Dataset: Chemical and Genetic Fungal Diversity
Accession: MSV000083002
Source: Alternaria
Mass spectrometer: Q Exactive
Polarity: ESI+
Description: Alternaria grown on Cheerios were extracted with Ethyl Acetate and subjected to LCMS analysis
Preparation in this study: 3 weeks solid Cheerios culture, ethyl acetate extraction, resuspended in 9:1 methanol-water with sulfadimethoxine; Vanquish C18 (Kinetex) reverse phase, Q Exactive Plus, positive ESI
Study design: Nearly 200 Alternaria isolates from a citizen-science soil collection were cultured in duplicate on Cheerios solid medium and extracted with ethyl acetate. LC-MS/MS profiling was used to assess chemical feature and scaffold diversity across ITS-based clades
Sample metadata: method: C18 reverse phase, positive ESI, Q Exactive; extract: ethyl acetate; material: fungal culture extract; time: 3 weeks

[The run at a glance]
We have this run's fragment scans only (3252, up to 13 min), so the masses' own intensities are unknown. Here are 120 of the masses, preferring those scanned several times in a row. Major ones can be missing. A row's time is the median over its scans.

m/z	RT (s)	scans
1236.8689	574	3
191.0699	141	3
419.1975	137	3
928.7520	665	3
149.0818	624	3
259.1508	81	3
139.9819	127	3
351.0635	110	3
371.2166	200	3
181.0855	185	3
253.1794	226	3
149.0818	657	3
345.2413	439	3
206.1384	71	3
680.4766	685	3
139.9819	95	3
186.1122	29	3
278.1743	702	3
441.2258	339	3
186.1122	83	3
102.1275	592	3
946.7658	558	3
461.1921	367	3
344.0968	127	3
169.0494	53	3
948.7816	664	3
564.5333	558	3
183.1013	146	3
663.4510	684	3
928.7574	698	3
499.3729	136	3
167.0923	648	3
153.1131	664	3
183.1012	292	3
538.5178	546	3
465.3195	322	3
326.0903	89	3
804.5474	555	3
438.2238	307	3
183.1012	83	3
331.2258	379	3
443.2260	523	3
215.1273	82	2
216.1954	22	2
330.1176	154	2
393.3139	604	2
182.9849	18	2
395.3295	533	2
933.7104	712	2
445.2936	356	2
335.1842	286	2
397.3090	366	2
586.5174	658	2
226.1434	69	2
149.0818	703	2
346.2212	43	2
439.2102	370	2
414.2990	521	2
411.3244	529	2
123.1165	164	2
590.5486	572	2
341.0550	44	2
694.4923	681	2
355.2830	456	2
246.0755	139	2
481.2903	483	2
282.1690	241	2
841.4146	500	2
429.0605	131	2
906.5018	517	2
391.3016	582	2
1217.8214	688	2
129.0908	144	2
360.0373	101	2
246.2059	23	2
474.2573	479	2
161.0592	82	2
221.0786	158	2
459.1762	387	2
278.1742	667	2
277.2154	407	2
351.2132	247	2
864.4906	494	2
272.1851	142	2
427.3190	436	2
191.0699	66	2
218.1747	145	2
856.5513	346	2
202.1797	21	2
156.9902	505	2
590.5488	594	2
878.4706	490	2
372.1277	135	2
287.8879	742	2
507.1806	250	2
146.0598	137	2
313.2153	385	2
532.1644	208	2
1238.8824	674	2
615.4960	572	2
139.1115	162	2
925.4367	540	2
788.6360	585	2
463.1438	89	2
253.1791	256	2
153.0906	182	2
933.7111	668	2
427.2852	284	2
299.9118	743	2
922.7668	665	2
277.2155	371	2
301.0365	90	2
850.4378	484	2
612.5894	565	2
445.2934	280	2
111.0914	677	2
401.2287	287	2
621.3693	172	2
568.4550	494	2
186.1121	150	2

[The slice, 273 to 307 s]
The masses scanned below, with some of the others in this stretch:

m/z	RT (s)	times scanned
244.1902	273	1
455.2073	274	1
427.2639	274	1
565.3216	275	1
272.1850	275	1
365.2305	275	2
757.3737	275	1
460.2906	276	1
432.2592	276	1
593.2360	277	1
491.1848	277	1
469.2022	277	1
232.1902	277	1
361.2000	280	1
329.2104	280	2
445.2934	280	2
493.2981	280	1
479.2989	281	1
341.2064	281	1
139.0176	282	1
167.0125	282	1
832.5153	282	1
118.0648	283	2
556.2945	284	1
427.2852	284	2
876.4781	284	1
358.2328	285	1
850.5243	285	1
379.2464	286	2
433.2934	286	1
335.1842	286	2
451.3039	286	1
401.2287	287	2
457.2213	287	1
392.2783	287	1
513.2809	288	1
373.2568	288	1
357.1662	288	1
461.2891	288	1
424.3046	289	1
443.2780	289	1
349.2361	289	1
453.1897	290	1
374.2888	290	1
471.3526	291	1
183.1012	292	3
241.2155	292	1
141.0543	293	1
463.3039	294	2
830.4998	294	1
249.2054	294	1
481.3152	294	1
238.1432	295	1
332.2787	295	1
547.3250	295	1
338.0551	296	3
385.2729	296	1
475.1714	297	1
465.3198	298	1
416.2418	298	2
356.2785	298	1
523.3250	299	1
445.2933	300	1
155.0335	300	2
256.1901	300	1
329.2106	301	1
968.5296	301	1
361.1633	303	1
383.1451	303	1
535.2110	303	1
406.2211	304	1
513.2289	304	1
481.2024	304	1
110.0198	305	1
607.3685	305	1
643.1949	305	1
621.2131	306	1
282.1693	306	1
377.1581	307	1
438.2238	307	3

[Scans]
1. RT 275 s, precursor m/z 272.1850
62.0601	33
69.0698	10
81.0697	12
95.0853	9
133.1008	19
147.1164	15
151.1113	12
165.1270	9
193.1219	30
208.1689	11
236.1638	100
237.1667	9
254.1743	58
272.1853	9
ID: Tentatively the lipid NAE 12:2;O2 (C14H25NO4, [M+H]+). Confidence 0.52.
Annotated peaks: 62.0601 = C2H8NO+ | 69.0698 = C5H9+ | 81.0697 = C6H9+ (loss of C8H17NO4) | 95.0853 = C7H11+ (loss of C7H15NO4) | 133.1008 = C10H13+ | 147.1164 = C11H15+ | 151.1113 = C10H15O+ (loss of C4H11NO3) | 165.1270 = C11H17O+ (loss of C3H9NO3) | 193.1219 = C12H17O2+ | 208.1689 = C13H22NO+ (loss of CH2O2 + H2O) | 236.1638 = C14H22NO2+ (loss of 2 H2O) | 254.1743 = C14H24NO3+ (loss of H2O) | 272.1853 = C14H26NO4+ precursor

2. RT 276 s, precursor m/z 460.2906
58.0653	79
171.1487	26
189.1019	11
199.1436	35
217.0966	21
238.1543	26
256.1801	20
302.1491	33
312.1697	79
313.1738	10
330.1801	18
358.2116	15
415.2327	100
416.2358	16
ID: Precursor loses C2H7N to 415.2327. Fragments with one fitting formula: 171.1487 C9H19N2O+, 58.0653 C3H8N+. Ranked ion formulas (unconfirmed): C24H38N5O4+, score 0.18. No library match.

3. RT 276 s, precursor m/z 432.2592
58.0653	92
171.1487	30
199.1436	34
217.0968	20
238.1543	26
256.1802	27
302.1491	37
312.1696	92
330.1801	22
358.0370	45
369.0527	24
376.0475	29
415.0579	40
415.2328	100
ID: [M+NH4]+ of C22H30N4O4; a weak lead is Tentoxin, CC(C)CC1NC(=O)C(C)N(C)C(=O)CNC(=O)C(=Cc2ccccc2)N(C)C1=O or something close to it. Confidence 0.66. Likely class: Carboxylic acids and derivatives.
Annotated peaks: 58.0653 = C3H8N+ | 171.1487 = C9H19N2O+ | 199.1436 = C10H19N2O2+ | 217.0968 = C12H13N2O2+ | 238.1543 = C12H20N3O2+ (loss of C10H14N2O2) | 256.1802 = C16H22N3+ (loss of C6H12N2O4) | 302.1491 = C16H20N3O3+ (loss of C6H14N2O) | 312.1696 = C18H22N3O2+ (loss of C4H12N2O2) | 330.1801 = C18H24N3O3+ (loss of C4H10N2O) | 415.2328 = C22H31N4O4+ (loss of NH3)

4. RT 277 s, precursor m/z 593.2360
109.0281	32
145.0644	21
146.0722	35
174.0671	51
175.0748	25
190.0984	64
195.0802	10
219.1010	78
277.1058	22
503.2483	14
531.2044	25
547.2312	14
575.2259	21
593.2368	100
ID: Precursor loses H2O to 575.2259, CH2O2 to 547.2312. Fragments with one fitting formula: 109.0281 C6H5O2+. Ranked ion formulas (unconfirmed): C34H33N4O6+, score 0.12. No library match.

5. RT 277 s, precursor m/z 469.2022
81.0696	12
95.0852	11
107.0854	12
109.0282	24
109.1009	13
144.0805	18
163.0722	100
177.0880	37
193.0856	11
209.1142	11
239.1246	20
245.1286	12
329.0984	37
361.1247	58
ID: Fragments with one fitting formula: 144.0805 C10H10N+, 109.1009 C8H13+, 109.0282 C6H5O2+, 107.0854 C8H11+, 95.0852 C7H11+, 81.0696 C6H9+. Formula: undetermined. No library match.

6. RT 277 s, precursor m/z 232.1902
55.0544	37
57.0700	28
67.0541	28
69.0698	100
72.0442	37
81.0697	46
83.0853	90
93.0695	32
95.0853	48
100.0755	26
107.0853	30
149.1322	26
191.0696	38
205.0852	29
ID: C12H26NO3+; most likely C12H25NO3 as [M+H]+. No structure assigned. Confidence 0.78.
Annotated peaks: 55.0544 = C4H7+ (loss of C8H19NO3) | 57.0700 = C4H9+ (loss of C8H17NO3) | 67.0541 = C5H7+ | 69.0698 = C5H9+ (loss of C7H17NO3) | 72.0442 = C3H6NO+ (loss of C9H20O2) | 81.0697 = C6H9+ | 83.0853 = C6H11+ (loss of C6H15NO3) | 93.0695 = C7H9+ | 95.0853 = C7H11+ | 100.0755 = C5H10NO+ (loss of C7H16O2) | 107.0853 = C8H11+ | 149.1322 = C11H17+

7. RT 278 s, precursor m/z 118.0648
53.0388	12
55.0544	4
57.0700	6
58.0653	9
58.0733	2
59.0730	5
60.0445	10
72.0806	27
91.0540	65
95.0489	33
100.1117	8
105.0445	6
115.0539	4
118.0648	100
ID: The ion is C8H8N+.

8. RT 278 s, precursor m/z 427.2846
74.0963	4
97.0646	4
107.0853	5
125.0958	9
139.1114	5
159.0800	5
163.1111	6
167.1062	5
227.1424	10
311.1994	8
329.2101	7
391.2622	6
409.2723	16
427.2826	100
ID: Best ion formula, uncertain: C27H39O4+. A better scan would help confirm this. Confidence 0.76.
Annotated peaks: 97.0646 = C6H9O+ | 107.0853 = C8H11+ | 125.0958 = C8H13O+ | 139.1114 = C9H15O+ | 159.0800 = C11H11O+ | 163.1111 = C11H15O+ | 167.1062 = C10H15O2+ | 227.1424 = C16H19O+ | 311.1994 = C21H27O2+ (loss of C6H12O2) | 329.2101 = C21H29O3+ (loss of C6H10O) | 391.2622 = C27H35O2+ (loss of 2 H2O) | 409.2723 = C27H37O3+ (loss of H2O) | 427.2826 = C27H39O4+ precursor

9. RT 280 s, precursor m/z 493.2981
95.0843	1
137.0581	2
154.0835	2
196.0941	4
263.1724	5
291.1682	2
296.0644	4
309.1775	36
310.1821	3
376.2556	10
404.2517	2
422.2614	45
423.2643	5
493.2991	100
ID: C23H42N4NaO6+; most likely C23H42N4O6 as [M+Na]+. No structure assigned. Confidence 0.99.
Annotated peaks: 196.0941 = C8H15NNaO3+ | 263.1724 = C13H24N2NaO2+ | 309.1775 = C14H26N2NaO4+ (loss of C9H16N2O2) | 376.2556 = C19H35N3NaO3+ (loss of C4H7NO3) | 422.2614 = C20H37N3NaO5+ (loss of C3H5NO) | 493.2991 = C23H42N4NaO6+ precursor

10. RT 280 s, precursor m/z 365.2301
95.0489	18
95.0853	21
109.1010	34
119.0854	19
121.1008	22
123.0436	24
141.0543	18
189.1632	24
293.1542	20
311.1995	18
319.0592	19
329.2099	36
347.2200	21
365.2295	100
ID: C21H33O5+; most likely C21H32O5 as [M+H]+. No structure assigned. Confidence 0.78. Likely class: Prenol lipids.
Annotated peaks: 95.0489 = C6H7O+ | 95.0853 = C7H11+ | 109.1010 = C8H13+ | 119.0854 = C9H11+ | 123.0436 = C7H7O2+ | 141.0543 = C7H9O3+ | 189.1632 = C14H21+ (loss of C7H12O5) | 311.1995 = C21H27O2+ (loss of 3 H2O) | 329.2099 = C21H29O3+ (loss of 2 H2O) | 347.2200 = C21H31O4+ (loss of H2O) | 365.2295 = C21H33O5+ precursor

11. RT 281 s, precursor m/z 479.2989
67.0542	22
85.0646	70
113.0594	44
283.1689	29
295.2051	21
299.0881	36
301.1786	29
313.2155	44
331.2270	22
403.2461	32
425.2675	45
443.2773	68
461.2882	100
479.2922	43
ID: The ion is C27H43O7+. Confidence 1.00. Likely class: Steroids and steroid derivatives.
Annotated peaks: 67.0542 = C5H7+ | 85.0646 = C5H9O+ | 113.0594 = C6H9O2+ | 301.1786 = C19H25O3+ (loss of C8H18O4) | 313.2155 = C21H29O2+ (loss of C6H14O5) | 331.2270 = C21H31O3+ (loss of C6H12O4) | 403.2461 = C24H35O5+ (loss of C3H8O2) | 425.2675 = C27H37O4+ (loss of 3 H2O) | 443.2773 = C27H39O5+ (loss of 2 H2O) | 461.2882 = C27H41O6+ (loss of H2O)

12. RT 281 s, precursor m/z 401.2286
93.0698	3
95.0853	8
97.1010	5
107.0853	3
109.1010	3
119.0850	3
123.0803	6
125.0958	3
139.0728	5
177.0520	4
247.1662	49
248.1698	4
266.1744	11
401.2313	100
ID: Fragments with one fitting formula: 125.0958 C8H13O+, 123.0803 C8H11O+, 119.0850 C9H11+, 109.1010 C8H13+, 107.0853 C8H11+, 97.1010 C7H13+, 95.0853 C7H11+, 93.0698 C7H9+. Ranked ion formulas (unconfirmed): C22H32F3O3+, score 0.08. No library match.

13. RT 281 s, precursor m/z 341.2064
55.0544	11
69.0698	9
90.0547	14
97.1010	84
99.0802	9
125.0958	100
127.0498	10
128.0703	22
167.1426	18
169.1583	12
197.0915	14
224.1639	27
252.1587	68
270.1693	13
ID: Best ion formula, uncertain: C17H29N2O5+. Confidence 0.81.
Annotated peaks: 55.0544 = C4H7+ | 69.0698 = C5H9+ | 90.0547 = C3H8NO2+ | 97.1010 = C7H13+ | 99.0802 = C6H11O+ | 125.0958 = C8H13O+ | 127.0498 = C5H7N2O2+ | 128.0703 = C6H10NO2+ | 167.1426 = C11H19O+ (loss of C6H10N2O4) | 169.1583 = C11H21O+ (loss of C6H8N2O4) | 197.0915 = C9H13N2O3+ (loss of C8H16O2) | 224.1639 = C13H22NO2+ (loss of C4H7NO3) | 252.1587 = C14H22NO3+ (loss of C3H7NO2) | 270.1693 = C14H24NO4+ (loss of C3H5NO)

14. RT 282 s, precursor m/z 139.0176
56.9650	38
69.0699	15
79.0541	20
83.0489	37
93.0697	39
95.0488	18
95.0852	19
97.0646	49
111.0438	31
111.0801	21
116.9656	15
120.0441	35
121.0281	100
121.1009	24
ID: Probably not a sample metabolite as such: calcium adduct ion, CaC4H7N2O+. A better scan would help confirm this. Confidence 0.77.

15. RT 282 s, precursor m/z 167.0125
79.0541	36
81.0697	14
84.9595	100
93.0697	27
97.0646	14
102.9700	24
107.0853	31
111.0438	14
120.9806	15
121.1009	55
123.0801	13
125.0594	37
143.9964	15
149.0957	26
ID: Likely inorganic or metal-containing ion. A better scan would help confirm this. Confidence 0.78.

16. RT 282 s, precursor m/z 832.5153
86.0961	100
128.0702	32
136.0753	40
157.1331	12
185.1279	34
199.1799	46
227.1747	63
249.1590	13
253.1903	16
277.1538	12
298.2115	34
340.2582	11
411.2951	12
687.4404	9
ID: Best ion formula, uncertain: C42H70N7O10+. Confidence 0.56.
Annotated peaks: 86.0961 = C5H12N+ | 128.0702 = C6H10NO2+ | 136.0753 = C8H10NO+ | 157.1331 = C8H17N2O+ | 185.1279 = C9H17N2O2+ | 199.1799 = C11H23N2O+ | 227.1747 = C12H23N2O2+ | 249.1590 = C14H21N2O2+ | 253.1903 = C14H25N2O2+ | 277.1538 = C15H21N2O3+ | 298.2115 = C15H28N3O3+ | 340.2582 = C18H34N3O3+ | 687.4404 = C36H59N6O7+ (loss of C6H11NO3)

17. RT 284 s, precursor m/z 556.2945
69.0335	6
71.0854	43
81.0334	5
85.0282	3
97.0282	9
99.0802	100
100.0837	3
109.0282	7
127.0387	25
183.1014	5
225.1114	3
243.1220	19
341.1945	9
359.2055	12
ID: C24H46NO13+; most likely C24H42O13 as [M+NH4]+. No structure assigned. Confidence 1.00. Likely class: Saccharolipids.
Annotated peaks: 69.0335 = C4H5O+ | 71.0854 = C5H11+ | 81.0334 = C5H5O+ | 97.0282 = C5H5O2+ | 99.0802 = C6H11O+ | 109.0282 = C6H5O2+ | 127.0387 = C6H7O3+ | 183.1014 = C10H15O3+ | 243.1220 = C12H19O5+ | 359.2055 = C18H31O7+ (loss of C6H15NO6)
Possible structures for C24H42O13 [M+NH4]+ (probability): CCC(C)CC(=O)OC1C(CO)OC(OC2(CO)OC(CO)C(O)C2O)C(OC(=O)CC(C)CC)C1O: 0.08 | CCCCCC(=O)OC1C(O)OC(COC2OC(CO)C(OC(=O)CCCCC)C(O)C2O)C(O)C1O: 0.04 | CCCCCC(=O)OCC1OC(OC2OC(COC(=O)CCCCC)C(O)C(O)C2O)C(O)C(O)C1O: 0.04 | CCCCCC(=O)OC1C(O)C(O)OC(COC2OC(CO)C(O)C(OC(=O)CCCCC)C2O)C1O: 0.03 | none of these: 0.81

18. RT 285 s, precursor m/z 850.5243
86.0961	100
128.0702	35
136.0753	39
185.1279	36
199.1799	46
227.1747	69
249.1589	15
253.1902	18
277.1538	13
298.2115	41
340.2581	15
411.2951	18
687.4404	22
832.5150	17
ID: Precursor loses H2O to 832.5150. Fragments with one fitting formula: 136.0753 C8H10NO+, 128.0702 C6H10NO2+, 86.0961 C5H12N+. Possible markers: 136.0753 (tyrosine immonium), 86.0961 (leucine or isoleucine immonium). Formula: undetermined. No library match.

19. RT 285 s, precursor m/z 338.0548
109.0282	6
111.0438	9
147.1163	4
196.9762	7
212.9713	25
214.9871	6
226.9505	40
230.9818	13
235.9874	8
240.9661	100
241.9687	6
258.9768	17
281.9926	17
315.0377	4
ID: Likely inorganic or metal-containing ion. Confidence 0.80.

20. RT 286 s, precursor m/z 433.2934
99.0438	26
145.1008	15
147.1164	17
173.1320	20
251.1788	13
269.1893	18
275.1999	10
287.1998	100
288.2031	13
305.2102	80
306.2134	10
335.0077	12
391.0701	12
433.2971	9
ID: The ion is C26H41O5+. Confidence 0.99.
Annotated peaks: 99.0438 = C5H7O2+ | 145.1008 = C11H13+ | 147.1164 = C11H15+ | 173.1320 = C13H17+ | 269.1893 = C19H25O+ (loss of C7H16O4) | 275.1999 = C18H27O2+ (loss of C8H14O3) | 287.1998 = C19H27O2+ (loss of C7H14O3) | 305.2102 = C19H29O3+ (loss of C7H12O2) | 433.2971 = C26H41O5+ precursor

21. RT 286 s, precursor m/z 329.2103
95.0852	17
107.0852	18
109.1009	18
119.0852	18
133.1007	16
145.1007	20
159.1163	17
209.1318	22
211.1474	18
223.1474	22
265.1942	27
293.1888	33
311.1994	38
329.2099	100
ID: Elutes with scan 10, and the two masses fit one molecule, C21H32O5, as [M+H]+ there and [M+H-2H2O]+ here. That would make the ion C21H29O3+.
Annotated peaks: 95.0852 = C7H11+ | 107.0852 = C8H11+ | 109.1009 = C8H13+ | 119.0852 = C9H11+ | 133.1007 = C10H13+ (loss of C11H16O3) | 145.1007 = C11H13+ (loss of C10H16O3) | 159.1163 = C12H15+ (loss of C9H14O3) | 209.1318 = C16H17+ (loss of C5H12O3) | 211.1474 = C16H19+ (loss of C5H10O3) | 223.1474 = C17H19+ (loss of C4H10O3) | 265.1942 = C20H25+ (loss of CH2O2 + H2O) | 293.1888 = C21H25O+ (loss of 2 H2O) | 311.1994 = C21H27O2+ (loss of H2O) | 329.2099 = C21H29O3+ precursor

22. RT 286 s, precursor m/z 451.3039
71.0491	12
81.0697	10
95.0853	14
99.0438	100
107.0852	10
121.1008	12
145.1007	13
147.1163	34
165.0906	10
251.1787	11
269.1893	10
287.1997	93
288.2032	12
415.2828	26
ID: Best ion formula, uncertain: C26H43O6+. Confidence 0.81.
Annotated peaks: 71.0491 = C4H7O+ | 81.0697 = C6H9+ | 95.0853 = C7H11+ | 99.0438 = C5H7O2+ | 107.0852 = C8H11+ | 145.1007 = C11H13+ | 147.1163 = C11H15+ | 165.0906 = C10H13O2+ | 287.1997 = C19H27O2+ (loss of C7H16O4) | 415.2828 = C26H39O4+ (loss of 2 H2O)

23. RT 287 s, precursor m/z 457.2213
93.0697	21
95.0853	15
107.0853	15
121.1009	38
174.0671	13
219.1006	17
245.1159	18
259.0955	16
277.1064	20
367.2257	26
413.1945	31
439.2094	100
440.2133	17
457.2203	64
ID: Best ion formula, uncertain: C26H33O7+. Confidence 0.83.
Annotated peaks: 93.0697 = C7H9+ | 95.0853 = C7H11+ | 107.0853 = C8H11+ | 174.0671 = C11H10O2+• | 219.1006 = C13H15O3+ | 245.1159 = C15H17O3+ | 259.0955 = C15H15O4+ (loss of C11H18O3) | 277.1064 = C15H17O5+ (loss of C11H16O2) | 367.2257 = C24H31O3+ (loss of C2H2O4) | 413.1945 = C24H29O6+ (loss of C2H4O) | 439.2094 = C26H31O6+ (loss of H2O) | 457.2203 = C26H33O7+ precursor

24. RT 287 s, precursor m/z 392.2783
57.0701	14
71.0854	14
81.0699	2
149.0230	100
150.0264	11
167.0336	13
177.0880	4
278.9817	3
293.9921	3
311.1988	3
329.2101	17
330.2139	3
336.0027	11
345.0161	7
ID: Best ion formula, uncertain: C23H38NO4+. Confidence 0.56.
Annotated peaks: 57.0701 = C4H9+ | 71.0854 = C5H11+ | 149.0230 = C8H5O3+ | 167.0336 = C8H7O4+ | 329.2101 = C21H29O3+

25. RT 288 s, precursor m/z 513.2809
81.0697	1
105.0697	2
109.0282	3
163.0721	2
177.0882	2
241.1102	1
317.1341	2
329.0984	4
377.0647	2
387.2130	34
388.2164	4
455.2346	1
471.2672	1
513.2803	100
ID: C28H42NaO7+; most likely C28H42O7 as [M+Na]+. No structure assigned. Confidence 0.74.
Annotated peaks: 105.0697 = C8H9+ | 109.0282 = C6H5O2+ | 163.0721 = C8H12NaO2+ | 177.0882 = C9H14NaO2+ | 317.1341 = C16H22NaO5+ (loss of C12H20O2) | 329.0984 = C16H18NaO6+ (loss of C12H24O) | 387.2130 = C21H32NaO5+ (loss of C7H10O2) | 513.2803 = C28H42NaO7+ precursor

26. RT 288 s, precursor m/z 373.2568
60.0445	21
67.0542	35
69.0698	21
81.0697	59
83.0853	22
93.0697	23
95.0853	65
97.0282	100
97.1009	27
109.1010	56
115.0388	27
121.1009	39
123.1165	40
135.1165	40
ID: C20H37O6+; most likely C20H36O6 as [M+H]+. No structure assigned. Confidence 0.84.
Annotated peaks: 67.0542 = C5H7+ | 69.0698 = C5H9+ | 81.0697 = C6H9+ | 83.0853 = C6H11+ | 93.0697 = C7H9+ | 95.0853 = C7H11+ | 97.0282 = C5H5O2+ | 97.1009 = C7H13+ | 109.1010 = C8H13+ | 115.0388 = C5H7O3+ | 123.1165 = C9H15+ | 135.1165 = C10H15+

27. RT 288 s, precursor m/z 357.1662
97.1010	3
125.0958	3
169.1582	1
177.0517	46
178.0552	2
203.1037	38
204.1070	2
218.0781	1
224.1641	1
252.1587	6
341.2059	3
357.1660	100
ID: Best ion formula, uncertain: C19H26NaO5+. Confidence 0.51.
Annotated peaks: 97.1010 = C7H13+ | 125.0958 = C8H13O+ | 177.0517 = C8H10NaO3+ (loss of C11H16O2) | 203.1037 = C11H16NaO2+ (loss of C8H10O3) | 357.1660 = C19H26NaO5+ precursor

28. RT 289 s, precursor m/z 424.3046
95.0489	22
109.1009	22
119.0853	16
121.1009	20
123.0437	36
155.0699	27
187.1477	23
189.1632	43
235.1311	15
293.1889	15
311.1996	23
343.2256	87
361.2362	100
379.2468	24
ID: C24H42NO5+; most likely C24H38O5 as [M+NH4]+. No structure assigned. Confidence 0.97. Likely class: Prenol lipids.
Annotated peaks: 95.0489 = C6H7O+ | 109.1009 = C8H13+ | 119.0853 = C9H11+ | 123.0437 = C7H7O2+ | 155.0699 = C8H11O3+ | 187.1477 = C14H19+ | 189.1632 = C14H21+ | 293.1889 = C21H25O+ | 311.1996 = C21H27O2+ | 343.2256 = C22H31O3+ | 361.2362 = C22H33O4+ | 379.2468 = C22H35O5+ (loss of C2H7N)

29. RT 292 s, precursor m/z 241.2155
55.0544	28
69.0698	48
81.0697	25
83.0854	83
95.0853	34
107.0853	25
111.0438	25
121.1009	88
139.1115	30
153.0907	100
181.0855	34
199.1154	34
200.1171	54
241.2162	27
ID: C15H29O2+; most likely C15H28O2 as [M+H]+. No structure assigned. Confidence 0.85.
Annotated peaks: 55.0544 = C4H7+ (loss of C11H22O2) | 69.0698 = C5H9+ (loss of C10H20O2) | 81.0697 = C6H9+ (loss of C9H20O2) | 83.0854 = C6H11+ (loss of C9H18O2) | 95.0853 = C7H11+ (loss of C8H18O2) | 107.0853 = C8H11+ | 139.1115 = C9H15O+ (loss of C6H14O) | 241.2162 = C15H29O2+ precursor

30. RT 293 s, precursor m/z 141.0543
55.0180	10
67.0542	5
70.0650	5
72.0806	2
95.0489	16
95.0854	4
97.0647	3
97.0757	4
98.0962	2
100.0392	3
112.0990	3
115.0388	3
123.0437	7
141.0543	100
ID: Precursor loses H2O to 123.0437, CO2 to 97.0647, CH2O2 to 95.0489, C2H2O3 to 67.0542. Fragments with one fitting formula: 123.0437 C7H7O2+, 115.0388 C5H7O3+, 100.0392 C4H6NO2+, 97.0647 C6H9O+, 95.0489 C6H7O+, 67.0542 C5H7+, 55.0180 C3H3O+. Formula: undetermined. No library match.

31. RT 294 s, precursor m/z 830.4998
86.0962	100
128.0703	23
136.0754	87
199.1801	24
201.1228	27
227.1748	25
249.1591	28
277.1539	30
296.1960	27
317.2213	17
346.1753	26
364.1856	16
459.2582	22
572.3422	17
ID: C42H68N7O10+; most likely C42H67N7O10 as [M+H]+. No structure assigned. Confidence 0.84.
Annotated peaks: 86.0962 = C5H12N+ | 128.0703 = C6H10NO2+ | 136.0754 = C8H10NO+ | 199.1801 = C11H23N2O+ | 201.1228 = C9H17N2O3+ | 227.1748 = C12H23N2O2+ | 249.1591 = C14H21N2O2+ | 277.1539 = C15H21N2O3+ | 296.1960 = C15H26N3O3+ | 317.2213 = C19H29N2O2+ | 364.1856 = C18H26N3O5+

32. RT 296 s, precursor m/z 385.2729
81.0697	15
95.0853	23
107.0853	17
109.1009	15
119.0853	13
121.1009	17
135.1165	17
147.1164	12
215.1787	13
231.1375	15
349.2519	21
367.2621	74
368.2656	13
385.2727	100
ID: The ion is C25H37O3+. Confidence 1.00.
Annotated peaks: 81.0697 = C6H9+ | 95.0853 = C7H11+ | 107.0853 = C8H11+ | 109.1009 = C8H13+ | 119.0853 = C9H11+ | 135.1165 = C10H15+ | 147.1164 = C11H15+ | 215.1787 = C16H23+ (loss of C9H14O3) | 231.1375 = C15H19O2+ (loss of C10H18O) | 349.2519 = C25H33O+ (loss of 2 H2O) | 367.2621 = C25H35O2+ (loss of H2O) | 385.2727 = C25H37O3+ precursor

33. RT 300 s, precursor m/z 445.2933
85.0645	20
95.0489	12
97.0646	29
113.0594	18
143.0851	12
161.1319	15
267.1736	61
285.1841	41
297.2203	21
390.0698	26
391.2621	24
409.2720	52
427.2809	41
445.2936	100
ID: The ion is C27H41O5+. Confidence 1.00.
Annotated peaks: 85.0645 = C5H9O+ | 95.0489 = C6H7O+ | 97.0646 = C6H9O+ | 113.0594 = C6H9O2+ | 143.0851 = C11H11+ | 161.1319 = C12H17+ | 267.1736 = C19H23O+ (loss of C8H18O4) | 285.1841 = C19H25O2+ (loss of C8H16O3) | 297.2203 = C21H29O+ (loss of C6H12O4) | 391.2621 = C27H35O2+ (loss of 3 H2O) | 409.2720 = C27H37O3+ (loss of 2 H2O) | 445.2936 = C27H41O5+ precursor

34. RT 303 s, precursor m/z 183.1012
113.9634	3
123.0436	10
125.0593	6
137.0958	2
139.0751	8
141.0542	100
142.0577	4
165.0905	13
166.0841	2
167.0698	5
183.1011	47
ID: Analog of 2-Methyl-5-(prop-1-en-2-yl)cyclohex-3-enone (C=C(C)C1C=CC(C)C(=O)C1); mass difference +31.9898, +O2. 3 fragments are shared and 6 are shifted. Likely C10H14O3, observed as [M+H]+. Most simply two more oxygens, position undetermined. The link is tentative.
Annotated peaks: 123.0436 = C7H7O2+ (loss of C3H8O) | 125.0593 = C7H9O2+ (loss of C3H6O) | 139.0751 = C8H11O2+ (loss of C2H4O) | 141.0542 = C7H9O3+ (loss of C3H6) | 165.0905 = C10H13O2+ (loss of H2O) | 183.1011 = C10H15O3+ precursor

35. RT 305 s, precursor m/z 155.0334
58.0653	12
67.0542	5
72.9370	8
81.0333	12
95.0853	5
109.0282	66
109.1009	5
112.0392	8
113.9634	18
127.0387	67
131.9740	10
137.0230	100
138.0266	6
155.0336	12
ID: C7H7O4+; most likely C7H6O4 as [M+H]+. No structure assigned. Confidence 0.90.
Annotated peaks: 67.0542 = C5H7+ (loss of C2O4) | 81.0333 = C5H5O+ (loss of C2H2O3) | 109.0282 = C6H5O2+ (loss of CH2O2) | 127.0387 = C6H7O3+ (loss of CO) | 137.0230 = C7H5O3+ (loss of H2O) | 155.0336 = C7H7O4+ precursor

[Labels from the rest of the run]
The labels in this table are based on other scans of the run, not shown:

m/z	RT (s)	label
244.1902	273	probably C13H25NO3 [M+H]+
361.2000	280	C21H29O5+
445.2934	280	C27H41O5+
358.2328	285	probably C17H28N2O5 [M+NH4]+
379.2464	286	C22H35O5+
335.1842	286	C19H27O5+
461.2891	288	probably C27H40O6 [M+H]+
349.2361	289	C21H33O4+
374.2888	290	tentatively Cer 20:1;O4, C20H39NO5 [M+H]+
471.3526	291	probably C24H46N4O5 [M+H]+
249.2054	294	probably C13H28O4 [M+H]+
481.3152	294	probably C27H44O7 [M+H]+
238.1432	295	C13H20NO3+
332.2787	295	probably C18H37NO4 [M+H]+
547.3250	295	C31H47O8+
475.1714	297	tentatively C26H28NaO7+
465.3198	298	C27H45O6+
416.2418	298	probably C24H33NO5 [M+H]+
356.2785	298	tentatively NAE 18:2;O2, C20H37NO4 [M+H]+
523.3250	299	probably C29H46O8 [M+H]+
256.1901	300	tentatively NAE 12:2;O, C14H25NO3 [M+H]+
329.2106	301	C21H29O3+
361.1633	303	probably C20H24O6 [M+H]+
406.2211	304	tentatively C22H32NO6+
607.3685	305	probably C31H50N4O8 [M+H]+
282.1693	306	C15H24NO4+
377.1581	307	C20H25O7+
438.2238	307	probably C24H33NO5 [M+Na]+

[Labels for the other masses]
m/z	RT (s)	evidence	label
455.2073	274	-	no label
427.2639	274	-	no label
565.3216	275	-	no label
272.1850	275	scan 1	tentatively NAE 12:2;O2, C14H25NO4 [M+H]+
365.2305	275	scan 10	probably C21H32O5 [M+H]+
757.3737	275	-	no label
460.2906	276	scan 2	no label
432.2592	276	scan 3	tentatively Tentoxin or an isomer, C22H30N4O4 [M+NH4]+
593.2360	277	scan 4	no label
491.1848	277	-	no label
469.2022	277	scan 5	no label
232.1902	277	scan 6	probably C12H25NO3 [M+H]+
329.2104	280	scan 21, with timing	probably [M+H-2H2O]+ of the molecule that gives 365.2305 (C21H32O5)
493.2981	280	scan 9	probably C23H42N4O6 [M+Na]+
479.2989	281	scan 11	C27H43O7+
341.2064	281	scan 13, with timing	probably [M+H]+ of the molecule that gives 358.2328 (C17H28N2O5)
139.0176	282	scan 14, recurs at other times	probably a calcium adduct ion (perhaps background, or a peak's tail)
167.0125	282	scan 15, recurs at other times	probably an inorganic or metal-containing ion (perhaps background, or a peak's tail)
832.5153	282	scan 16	tentatively C42H70N7O10+
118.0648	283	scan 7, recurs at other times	probably C8H8N+ (perhaps background, or a peak's tail)
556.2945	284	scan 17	probably C24H42O13 [M+NH4]+
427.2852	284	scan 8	tentatively C27H39O4+
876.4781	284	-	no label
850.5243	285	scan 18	no label
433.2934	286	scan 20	C26H41O5+
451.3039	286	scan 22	tentatively C26H43O6+
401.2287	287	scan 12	no label
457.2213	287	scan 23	tentatively C26H33O7+
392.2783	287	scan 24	tentatively C23H38NO4+
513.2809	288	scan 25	probably C28H42O7 [M+Na]+
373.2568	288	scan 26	probably C20H36O6 [M+H]+
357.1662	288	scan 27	tentatively C19H26NaO5+
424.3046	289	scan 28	probably C24H38O5 [M+NH4]+
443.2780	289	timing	probably [M+H-H2O]+ of the molecule that gives 461.2891 (C27H40O6)
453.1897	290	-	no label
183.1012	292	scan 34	probably C10H14O3 [M+H]+
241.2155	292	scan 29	probably C15H28O2 [M+H]+
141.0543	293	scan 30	no label
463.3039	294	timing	probably [M+H-H2O]+ of the molecule that gives 481.3152 (C27H44O7)
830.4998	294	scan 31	probably C42H67N7O10 [M+H]+
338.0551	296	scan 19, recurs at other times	probably an inorganic or metal-containing ion (perhaps background, or a peak's tail)
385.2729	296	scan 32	C25H37O3+
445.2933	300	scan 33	C27H41O5+
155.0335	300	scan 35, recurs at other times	probably C7H6O4 [M+H]+ (perhaps background, or a peak's tail)
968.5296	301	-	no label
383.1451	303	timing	probably [M+Na]+ of the molecule that gives 361.1633 (C20H24O6)
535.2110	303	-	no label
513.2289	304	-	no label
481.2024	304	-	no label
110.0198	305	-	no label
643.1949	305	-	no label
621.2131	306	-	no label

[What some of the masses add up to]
- At 275 s, 2 masses probably come from one molecule, C21H32O5: 365.2305 [M+H]+ and 329.2104 [M+H-2H2O]+.
- At 285 s, 2 masses probably come from one molecule, C17H28N2O5: 358.2328 [M+NH4]+ and 341.2064 [M+H]+.
- At 288 s, 2 masses probably come from one molecule, C27H40O6: 461.2891 [M+H]+ and 443.2780 [M+H-H2O]+.
- At 294 s, 2 masses probably come from one molecule, C27H44O7: 481.3152 [M+H]+ and 463.3039 [M+H-H2O]+.
- At 303 s, 2 masses probably come from one molecule, C20H24O6: 361.1633 [M+H]+ and 383.1451 [M+Na]+.